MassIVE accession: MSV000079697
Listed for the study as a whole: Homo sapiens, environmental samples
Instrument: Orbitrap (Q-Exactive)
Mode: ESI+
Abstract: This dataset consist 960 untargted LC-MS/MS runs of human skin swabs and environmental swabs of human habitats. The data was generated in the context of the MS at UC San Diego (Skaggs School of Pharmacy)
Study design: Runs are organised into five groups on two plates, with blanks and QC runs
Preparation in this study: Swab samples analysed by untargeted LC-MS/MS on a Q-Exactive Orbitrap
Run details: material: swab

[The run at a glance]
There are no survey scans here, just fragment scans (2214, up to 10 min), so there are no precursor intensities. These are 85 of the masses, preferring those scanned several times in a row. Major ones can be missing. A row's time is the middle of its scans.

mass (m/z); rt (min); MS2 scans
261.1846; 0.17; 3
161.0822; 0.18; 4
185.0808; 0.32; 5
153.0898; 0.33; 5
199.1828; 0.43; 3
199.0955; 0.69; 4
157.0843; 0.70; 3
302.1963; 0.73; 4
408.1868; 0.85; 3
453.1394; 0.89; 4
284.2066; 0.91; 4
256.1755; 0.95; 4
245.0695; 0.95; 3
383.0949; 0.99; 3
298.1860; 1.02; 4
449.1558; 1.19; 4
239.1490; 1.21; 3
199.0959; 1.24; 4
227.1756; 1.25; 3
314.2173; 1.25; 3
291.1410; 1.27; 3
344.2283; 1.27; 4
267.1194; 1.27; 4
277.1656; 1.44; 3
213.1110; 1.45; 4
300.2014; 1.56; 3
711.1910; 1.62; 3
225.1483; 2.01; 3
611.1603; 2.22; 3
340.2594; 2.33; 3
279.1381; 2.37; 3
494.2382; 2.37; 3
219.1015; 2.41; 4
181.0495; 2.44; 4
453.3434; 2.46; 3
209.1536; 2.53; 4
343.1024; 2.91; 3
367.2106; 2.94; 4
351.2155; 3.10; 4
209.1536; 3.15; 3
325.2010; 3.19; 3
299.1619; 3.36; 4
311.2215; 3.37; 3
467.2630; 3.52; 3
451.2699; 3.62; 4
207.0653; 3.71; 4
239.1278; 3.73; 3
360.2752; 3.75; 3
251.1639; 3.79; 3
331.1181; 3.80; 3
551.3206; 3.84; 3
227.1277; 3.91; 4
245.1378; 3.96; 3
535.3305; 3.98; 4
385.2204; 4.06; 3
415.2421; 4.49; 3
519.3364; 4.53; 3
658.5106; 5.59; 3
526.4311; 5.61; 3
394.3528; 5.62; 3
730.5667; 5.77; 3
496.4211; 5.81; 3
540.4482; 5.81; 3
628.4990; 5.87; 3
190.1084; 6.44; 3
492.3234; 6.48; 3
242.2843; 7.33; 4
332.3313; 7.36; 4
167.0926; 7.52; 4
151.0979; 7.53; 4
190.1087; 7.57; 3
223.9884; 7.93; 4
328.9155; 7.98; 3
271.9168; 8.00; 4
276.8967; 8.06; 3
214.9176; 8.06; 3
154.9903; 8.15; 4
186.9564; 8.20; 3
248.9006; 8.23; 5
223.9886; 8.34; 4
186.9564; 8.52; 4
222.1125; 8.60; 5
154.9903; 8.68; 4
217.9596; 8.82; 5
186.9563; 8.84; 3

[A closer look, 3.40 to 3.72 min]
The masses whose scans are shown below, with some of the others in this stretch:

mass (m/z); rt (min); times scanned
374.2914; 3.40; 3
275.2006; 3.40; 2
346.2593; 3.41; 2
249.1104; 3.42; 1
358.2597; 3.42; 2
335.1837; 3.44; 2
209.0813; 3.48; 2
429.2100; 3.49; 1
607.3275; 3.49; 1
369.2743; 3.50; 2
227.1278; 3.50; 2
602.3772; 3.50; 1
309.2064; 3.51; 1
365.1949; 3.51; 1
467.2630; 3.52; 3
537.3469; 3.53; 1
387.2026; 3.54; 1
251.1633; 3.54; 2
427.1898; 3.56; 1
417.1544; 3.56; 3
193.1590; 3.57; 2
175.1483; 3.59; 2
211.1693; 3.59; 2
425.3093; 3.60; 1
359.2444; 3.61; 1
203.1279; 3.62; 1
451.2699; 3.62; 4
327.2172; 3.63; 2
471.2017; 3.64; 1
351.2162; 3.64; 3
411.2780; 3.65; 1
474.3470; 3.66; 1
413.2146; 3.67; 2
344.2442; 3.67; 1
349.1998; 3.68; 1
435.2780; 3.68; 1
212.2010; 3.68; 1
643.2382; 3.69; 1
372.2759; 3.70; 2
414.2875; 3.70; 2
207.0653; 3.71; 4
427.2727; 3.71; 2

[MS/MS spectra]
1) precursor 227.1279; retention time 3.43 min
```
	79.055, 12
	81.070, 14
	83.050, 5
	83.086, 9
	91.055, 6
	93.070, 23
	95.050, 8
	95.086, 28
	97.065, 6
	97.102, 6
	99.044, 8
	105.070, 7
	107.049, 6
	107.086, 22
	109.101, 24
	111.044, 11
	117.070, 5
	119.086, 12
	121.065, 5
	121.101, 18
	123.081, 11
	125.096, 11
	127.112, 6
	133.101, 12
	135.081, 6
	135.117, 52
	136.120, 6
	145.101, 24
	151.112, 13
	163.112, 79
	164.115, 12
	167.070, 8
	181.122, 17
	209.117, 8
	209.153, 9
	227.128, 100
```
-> Composition C12H19O4+; not identified further. Confidence 1.00.

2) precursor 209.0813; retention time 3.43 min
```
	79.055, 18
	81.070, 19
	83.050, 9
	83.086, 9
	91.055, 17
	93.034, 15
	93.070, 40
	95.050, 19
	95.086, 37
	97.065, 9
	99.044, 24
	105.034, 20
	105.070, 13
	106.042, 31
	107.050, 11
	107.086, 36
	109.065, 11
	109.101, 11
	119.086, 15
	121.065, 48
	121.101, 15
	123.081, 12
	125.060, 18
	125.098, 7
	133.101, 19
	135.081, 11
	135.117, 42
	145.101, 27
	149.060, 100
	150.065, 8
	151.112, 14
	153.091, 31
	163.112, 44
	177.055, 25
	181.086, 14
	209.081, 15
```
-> Assigned product ions: 153.091 C9H13O2+, 149.060 C9H9O2+, 121.065 C8H9O+, 107.086 C8H11+, 95.086 C7H11+, 93.070 C7H9+. Composition C11H13O4+; not identified further. Confidence 1.00.

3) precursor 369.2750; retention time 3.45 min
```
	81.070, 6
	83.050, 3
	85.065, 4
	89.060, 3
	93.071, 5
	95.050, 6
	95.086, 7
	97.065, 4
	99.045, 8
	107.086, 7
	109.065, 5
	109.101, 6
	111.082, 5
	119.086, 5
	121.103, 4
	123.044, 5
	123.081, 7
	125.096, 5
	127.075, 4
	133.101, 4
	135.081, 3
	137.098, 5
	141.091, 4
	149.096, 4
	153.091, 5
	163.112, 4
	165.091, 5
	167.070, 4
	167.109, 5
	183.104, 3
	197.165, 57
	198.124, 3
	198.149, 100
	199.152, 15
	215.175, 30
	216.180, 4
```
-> Peaks explained: 198.149 C11H20NO2+, 197.165 C11H21N2O+. Formula only (level 4): C20H36N2O4, [M+H]+.

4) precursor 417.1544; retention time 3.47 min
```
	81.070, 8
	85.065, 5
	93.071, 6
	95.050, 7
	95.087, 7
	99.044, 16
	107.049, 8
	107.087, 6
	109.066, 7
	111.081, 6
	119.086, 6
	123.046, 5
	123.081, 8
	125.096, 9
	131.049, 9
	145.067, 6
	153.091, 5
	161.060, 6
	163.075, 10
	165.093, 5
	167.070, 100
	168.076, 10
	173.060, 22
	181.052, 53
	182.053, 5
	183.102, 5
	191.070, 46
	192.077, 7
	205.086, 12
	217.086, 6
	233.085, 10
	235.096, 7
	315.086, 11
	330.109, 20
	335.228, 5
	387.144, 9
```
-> Composition C22H25O8+; not identified further. Confidence 0.96.

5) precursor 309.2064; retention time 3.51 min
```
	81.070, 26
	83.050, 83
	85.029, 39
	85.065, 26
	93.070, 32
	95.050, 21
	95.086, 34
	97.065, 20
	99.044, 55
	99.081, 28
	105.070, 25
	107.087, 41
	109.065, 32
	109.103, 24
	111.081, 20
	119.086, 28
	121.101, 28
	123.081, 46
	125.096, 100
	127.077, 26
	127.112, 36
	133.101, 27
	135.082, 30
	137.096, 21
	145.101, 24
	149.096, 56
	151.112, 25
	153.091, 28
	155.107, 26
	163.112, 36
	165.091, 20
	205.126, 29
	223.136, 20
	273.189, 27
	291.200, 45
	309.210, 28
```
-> Fragment formulas: 149.096 C10H13O+, 125.096 C8H13O+, 99.044 C5H7O2+, 83.050 C5H7O+. Composition C18H29O4+; not identified further. Confidence 1.00.

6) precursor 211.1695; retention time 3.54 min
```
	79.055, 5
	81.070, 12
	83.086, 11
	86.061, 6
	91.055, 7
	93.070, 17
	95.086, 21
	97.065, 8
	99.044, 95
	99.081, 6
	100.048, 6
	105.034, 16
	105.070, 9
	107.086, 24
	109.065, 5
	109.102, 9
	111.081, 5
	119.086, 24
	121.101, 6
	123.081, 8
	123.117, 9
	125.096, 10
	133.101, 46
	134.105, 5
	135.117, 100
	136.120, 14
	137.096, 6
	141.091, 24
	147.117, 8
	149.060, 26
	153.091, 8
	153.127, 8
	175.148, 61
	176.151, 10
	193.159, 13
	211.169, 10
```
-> Fragments: 135.117 C10H15+, 99.044 C5H7O2+. Composition C13H23O2+; not identified further. Confidence 1.00.

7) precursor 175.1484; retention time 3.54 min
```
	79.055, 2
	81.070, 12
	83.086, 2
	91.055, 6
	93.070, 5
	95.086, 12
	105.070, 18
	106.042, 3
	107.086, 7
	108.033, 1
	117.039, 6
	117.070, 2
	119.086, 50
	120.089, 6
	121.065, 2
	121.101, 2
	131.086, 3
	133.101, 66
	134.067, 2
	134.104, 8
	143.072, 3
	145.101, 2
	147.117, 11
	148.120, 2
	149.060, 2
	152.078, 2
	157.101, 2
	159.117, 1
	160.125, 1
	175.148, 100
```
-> Assigned product ions: 133.101 C10H13+, 119.086 C9H11+, 105.070 C8H9+, 81.070 C6H9+. Composition C13H19+; not identified further. Confidence 1.00.
Ranked candidates for C13H20O [M+H-H2O]+:
  2,5,5-trimethyl-1,3,6,7-tetrahydronaphthalen-2-ol, CC1(O)CC=C2C(=CCCC2(C)C)C1, p=0.12
  CC1=CC2=CC(O)CC(C)(C)C2CC1 (in silico), p=0.03
  none of these, p=0.85

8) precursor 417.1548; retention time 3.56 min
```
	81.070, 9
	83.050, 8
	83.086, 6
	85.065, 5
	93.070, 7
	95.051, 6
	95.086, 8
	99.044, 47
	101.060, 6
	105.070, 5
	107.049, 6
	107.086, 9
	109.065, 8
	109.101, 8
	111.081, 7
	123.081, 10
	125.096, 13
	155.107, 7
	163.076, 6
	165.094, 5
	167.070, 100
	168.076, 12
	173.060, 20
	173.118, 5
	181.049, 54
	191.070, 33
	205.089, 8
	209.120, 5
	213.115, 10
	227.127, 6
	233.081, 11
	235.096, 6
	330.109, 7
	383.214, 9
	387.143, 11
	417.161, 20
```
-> Fragment formulas: 181.049 C9H9O4+, 167.070 C9H11O3+, 99.044 C5H7O2+. Composition C22H25O8+; not identified further. Confidence 0.96.

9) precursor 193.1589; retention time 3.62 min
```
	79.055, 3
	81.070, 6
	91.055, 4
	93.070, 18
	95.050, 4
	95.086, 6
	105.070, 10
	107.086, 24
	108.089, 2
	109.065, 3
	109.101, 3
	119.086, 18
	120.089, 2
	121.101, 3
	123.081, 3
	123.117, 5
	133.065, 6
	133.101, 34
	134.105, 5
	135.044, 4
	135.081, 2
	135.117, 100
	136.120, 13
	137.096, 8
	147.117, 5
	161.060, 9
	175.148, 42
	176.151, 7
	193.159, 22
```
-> Neutral losses: H2O to 175.148. Fragments: 175.148 C13H19+, 135.117 C10H15+, 133.101 C10H13+. Likely formula C13H20O ([M+H]+, ion C13H21O+). Confidence 0.80.
Ranked candidates for C13H20O [M+H]+:
  Ionone, CC(=O)C=CC1C(C)=CCCC1(C)C, p=0.10
  1-(3-methyl-6-prop-1-en-2-ylcyclohex-2-en-1-yl)propan-2-one, C=C(C)C1CCC(C)=CC1CC(C)=O, p=0.05
  pseudoionone, CC(=O)C=CC=C(C)CCC=C(C)C, p=0.04
  none of these, p=0.81

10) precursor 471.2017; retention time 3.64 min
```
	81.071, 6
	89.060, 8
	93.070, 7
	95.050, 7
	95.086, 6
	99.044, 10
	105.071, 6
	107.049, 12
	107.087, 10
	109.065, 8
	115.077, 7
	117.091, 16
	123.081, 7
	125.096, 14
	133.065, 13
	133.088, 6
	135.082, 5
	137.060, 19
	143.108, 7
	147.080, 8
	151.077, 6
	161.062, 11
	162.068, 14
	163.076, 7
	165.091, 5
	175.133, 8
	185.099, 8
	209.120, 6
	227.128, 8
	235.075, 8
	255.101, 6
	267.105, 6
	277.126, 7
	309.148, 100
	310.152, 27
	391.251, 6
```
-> Neutral losses: C6H10O5 to 309.148. Assigned ions: 309.148 C20H21O3+, 137.060 C8H9O2+, 117.091 C6H13O2+. Tentative composition C26H31O8+. Confidence 0.75.

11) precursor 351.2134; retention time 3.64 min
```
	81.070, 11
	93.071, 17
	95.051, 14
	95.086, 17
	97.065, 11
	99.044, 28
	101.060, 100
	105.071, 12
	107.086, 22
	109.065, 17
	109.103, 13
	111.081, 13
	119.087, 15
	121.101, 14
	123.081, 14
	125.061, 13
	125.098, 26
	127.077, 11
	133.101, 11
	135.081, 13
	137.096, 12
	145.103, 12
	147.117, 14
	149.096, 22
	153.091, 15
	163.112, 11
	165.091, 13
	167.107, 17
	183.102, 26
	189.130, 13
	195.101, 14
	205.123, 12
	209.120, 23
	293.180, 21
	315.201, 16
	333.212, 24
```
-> By mass alone: 149.096 C10H13O+, 109.065 C7H9O+, 107.086 C8H11+, 101.060 C5H9O2+, 99.044 C5H7O2+.

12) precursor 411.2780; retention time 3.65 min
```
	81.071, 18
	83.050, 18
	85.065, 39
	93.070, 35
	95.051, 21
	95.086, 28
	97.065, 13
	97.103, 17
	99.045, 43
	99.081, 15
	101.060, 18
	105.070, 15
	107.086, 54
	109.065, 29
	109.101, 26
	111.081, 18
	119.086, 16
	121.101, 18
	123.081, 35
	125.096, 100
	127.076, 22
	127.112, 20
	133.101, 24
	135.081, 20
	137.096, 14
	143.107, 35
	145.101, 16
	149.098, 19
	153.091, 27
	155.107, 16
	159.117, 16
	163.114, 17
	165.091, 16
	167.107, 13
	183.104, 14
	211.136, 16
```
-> By mass alone: 125.096 C8H13O+, 123.081 C8H11O+, 107.086 C8H11+, 99.045 C5H7O2+, 85.065 C5H9O+.

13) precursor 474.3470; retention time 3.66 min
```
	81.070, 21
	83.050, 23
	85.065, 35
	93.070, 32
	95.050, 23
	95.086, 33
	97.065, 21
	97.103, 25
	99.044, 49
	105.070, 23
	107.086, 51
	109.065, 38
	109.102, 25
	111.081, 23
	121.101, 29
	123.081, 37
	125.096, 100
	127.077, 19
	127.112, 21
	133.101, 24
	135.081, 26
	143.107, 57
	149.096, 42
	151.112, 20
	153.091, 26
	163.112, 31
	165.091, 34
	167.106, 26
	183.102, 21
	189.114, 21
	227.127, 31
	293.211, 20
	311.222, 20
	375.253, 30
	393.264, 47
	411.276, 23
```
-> By mass alone: 149.096 C10H13O+, 143.107 C8H15O2+, 125.096 C8H13O+, 107.086 C8H11+, 99.044 C5H7O2+.

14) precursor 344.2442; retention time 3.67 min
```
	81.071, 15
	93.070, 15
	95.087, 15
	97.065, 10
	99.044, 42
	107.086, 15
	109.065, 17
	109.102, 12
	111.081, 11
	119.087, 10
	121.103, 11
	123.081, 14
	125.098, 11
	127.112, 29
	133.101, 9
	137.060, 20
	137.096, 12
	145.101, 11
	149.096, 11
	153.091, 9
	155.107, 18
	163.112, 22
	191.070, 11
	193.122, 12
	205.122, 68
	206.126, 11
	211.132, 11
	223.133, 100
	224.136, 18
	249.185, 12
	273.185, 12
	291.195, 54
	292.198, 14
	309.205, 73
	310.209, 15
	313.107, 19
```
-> Likely formula C18H30O5 ([M+NH4]+, ion C18H34NO5+). Confidence 0.91.

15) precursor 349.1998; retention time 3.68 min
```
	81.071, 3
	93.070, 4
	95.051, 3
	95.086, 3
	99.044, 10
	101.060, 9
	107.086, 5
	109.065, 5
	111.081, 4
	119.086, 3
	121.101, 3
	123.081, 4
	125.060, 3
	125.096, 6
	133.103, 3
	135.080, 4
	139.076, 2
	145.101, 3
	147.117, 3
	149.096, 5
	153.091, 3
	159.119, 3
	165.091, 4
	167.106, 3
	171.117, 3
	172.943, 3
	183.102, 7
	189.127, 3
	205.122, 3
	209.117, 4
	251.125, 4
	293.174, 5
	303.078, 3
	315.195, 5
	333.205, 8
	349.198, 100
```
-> Elutes with scan 14, and the two masses fit one molecule, C18H30O5, as [M+NH4]+ there and [M+Na]+ here. From this scan alone: By mass alone: 149.096 C10H13O+, 125.096 C8H13O+, 107.086 C8H11+, 101.060 C5H9O2+, 99.044 C5H7O2+. Formula candidates: C20H29O5+, score 0.39.

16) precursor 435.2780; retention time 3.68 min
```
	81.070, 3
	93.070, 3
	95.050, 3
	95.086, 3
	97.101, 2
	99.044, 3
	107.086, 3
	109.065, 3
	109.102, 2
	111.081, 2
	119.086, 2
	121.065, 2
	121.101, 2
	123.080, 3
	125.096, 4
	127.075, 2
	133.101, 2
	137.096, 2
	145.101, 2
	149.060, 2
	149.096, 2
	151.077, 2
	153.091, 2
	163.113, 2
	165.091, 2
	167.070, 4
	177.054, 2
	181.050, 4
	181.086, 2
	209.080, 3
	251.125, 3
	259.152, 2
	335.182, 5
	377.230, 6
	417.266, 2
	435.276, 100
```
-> By mass alone: 125.096 C8H13O+, 109.065 C7H9O+, 107.086 C8H11+, 95.086 C7H11+, 93.070 C7H9+.

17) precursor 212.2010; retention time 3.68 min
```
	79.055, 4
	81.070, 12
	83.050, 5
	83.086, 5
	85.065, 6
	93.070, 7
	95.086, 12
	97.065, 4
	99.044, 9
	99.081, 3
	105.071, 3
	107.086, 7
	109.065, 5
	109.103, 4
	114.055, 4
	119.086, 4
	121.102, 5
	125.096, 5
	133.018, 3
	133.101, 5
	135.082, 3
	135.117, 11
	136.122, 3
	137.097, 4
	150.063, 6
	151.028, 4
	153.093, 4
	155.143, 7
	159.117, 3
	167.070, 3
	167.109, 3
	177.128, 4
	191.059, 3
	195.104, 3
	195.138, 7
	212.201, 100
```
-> Composition C13H26NO+; not identified further.

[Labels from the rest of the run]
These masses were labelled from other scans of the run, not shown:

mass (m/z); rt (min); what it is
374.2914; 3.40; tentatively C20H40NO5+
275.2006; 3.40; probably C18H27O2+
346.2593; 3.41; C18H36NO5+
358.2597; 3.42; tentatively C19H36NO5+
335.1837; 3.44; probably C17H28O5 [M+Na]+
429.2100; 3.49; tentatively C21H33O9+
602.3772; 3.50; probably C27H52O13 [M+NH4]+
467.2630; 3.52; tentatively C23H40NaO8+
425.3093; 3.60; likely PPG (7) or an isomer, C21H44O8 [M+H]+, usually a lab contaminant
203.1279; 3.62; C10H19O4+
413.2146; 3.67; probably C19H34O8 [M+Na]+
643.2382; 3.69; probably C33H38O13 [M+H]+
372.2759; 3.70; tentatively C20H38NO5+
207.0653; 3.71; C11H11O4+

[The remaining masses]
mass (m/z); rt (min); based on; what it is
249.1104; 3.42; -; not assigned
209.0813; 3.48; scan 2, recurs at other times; C11H13O4+ (perhaps background, or a peak's tail)
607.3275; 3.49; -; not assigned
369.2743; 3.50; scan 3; probably C20H36N2O4 [M+H]+
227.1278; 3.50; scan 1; C12H19O4+
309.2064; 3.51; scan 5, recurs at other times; C18H29O4+ (perhaps background, or a peak's tail)
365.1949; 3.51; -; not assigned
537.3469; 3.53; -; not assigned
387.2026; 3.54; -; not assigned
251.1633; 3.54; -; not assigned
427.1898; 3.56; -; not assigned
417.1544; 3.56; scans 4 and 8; C22H25O8+
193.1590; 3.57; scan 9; probably C13H20O [M+H]+
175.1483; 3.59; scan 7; C13H19+
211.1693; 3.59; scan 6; C13H23O2+
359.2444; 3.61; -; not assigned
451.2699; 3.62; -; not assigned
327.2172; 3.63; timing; probably [M+H]+ of the molecule that gives 344.2442 (C18H30O5)
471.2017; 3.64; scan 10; tentatively C26H31O8+
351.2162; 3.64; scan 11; not assigned
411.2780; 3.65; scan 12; not assigned
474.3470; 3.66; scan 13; not assigned
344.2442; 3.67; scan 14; probably C18H30O5 [M+NH4]+
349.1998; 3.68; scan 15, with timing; probably [M+Na]+ of the molecule that gives 344.2442 (C18H30O5)
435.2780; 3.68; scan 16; not assigned
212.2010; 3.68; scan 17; probably C13H26NO+
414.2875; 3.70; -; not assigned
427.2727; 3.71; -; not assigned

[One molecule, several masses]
- At 3.67 min, 3 masses probably come from one molecule, C18H30O5: 344.2442 [M+NH4]+, 327.2172 [M+H]+ and 349.1998 [M+Na]+.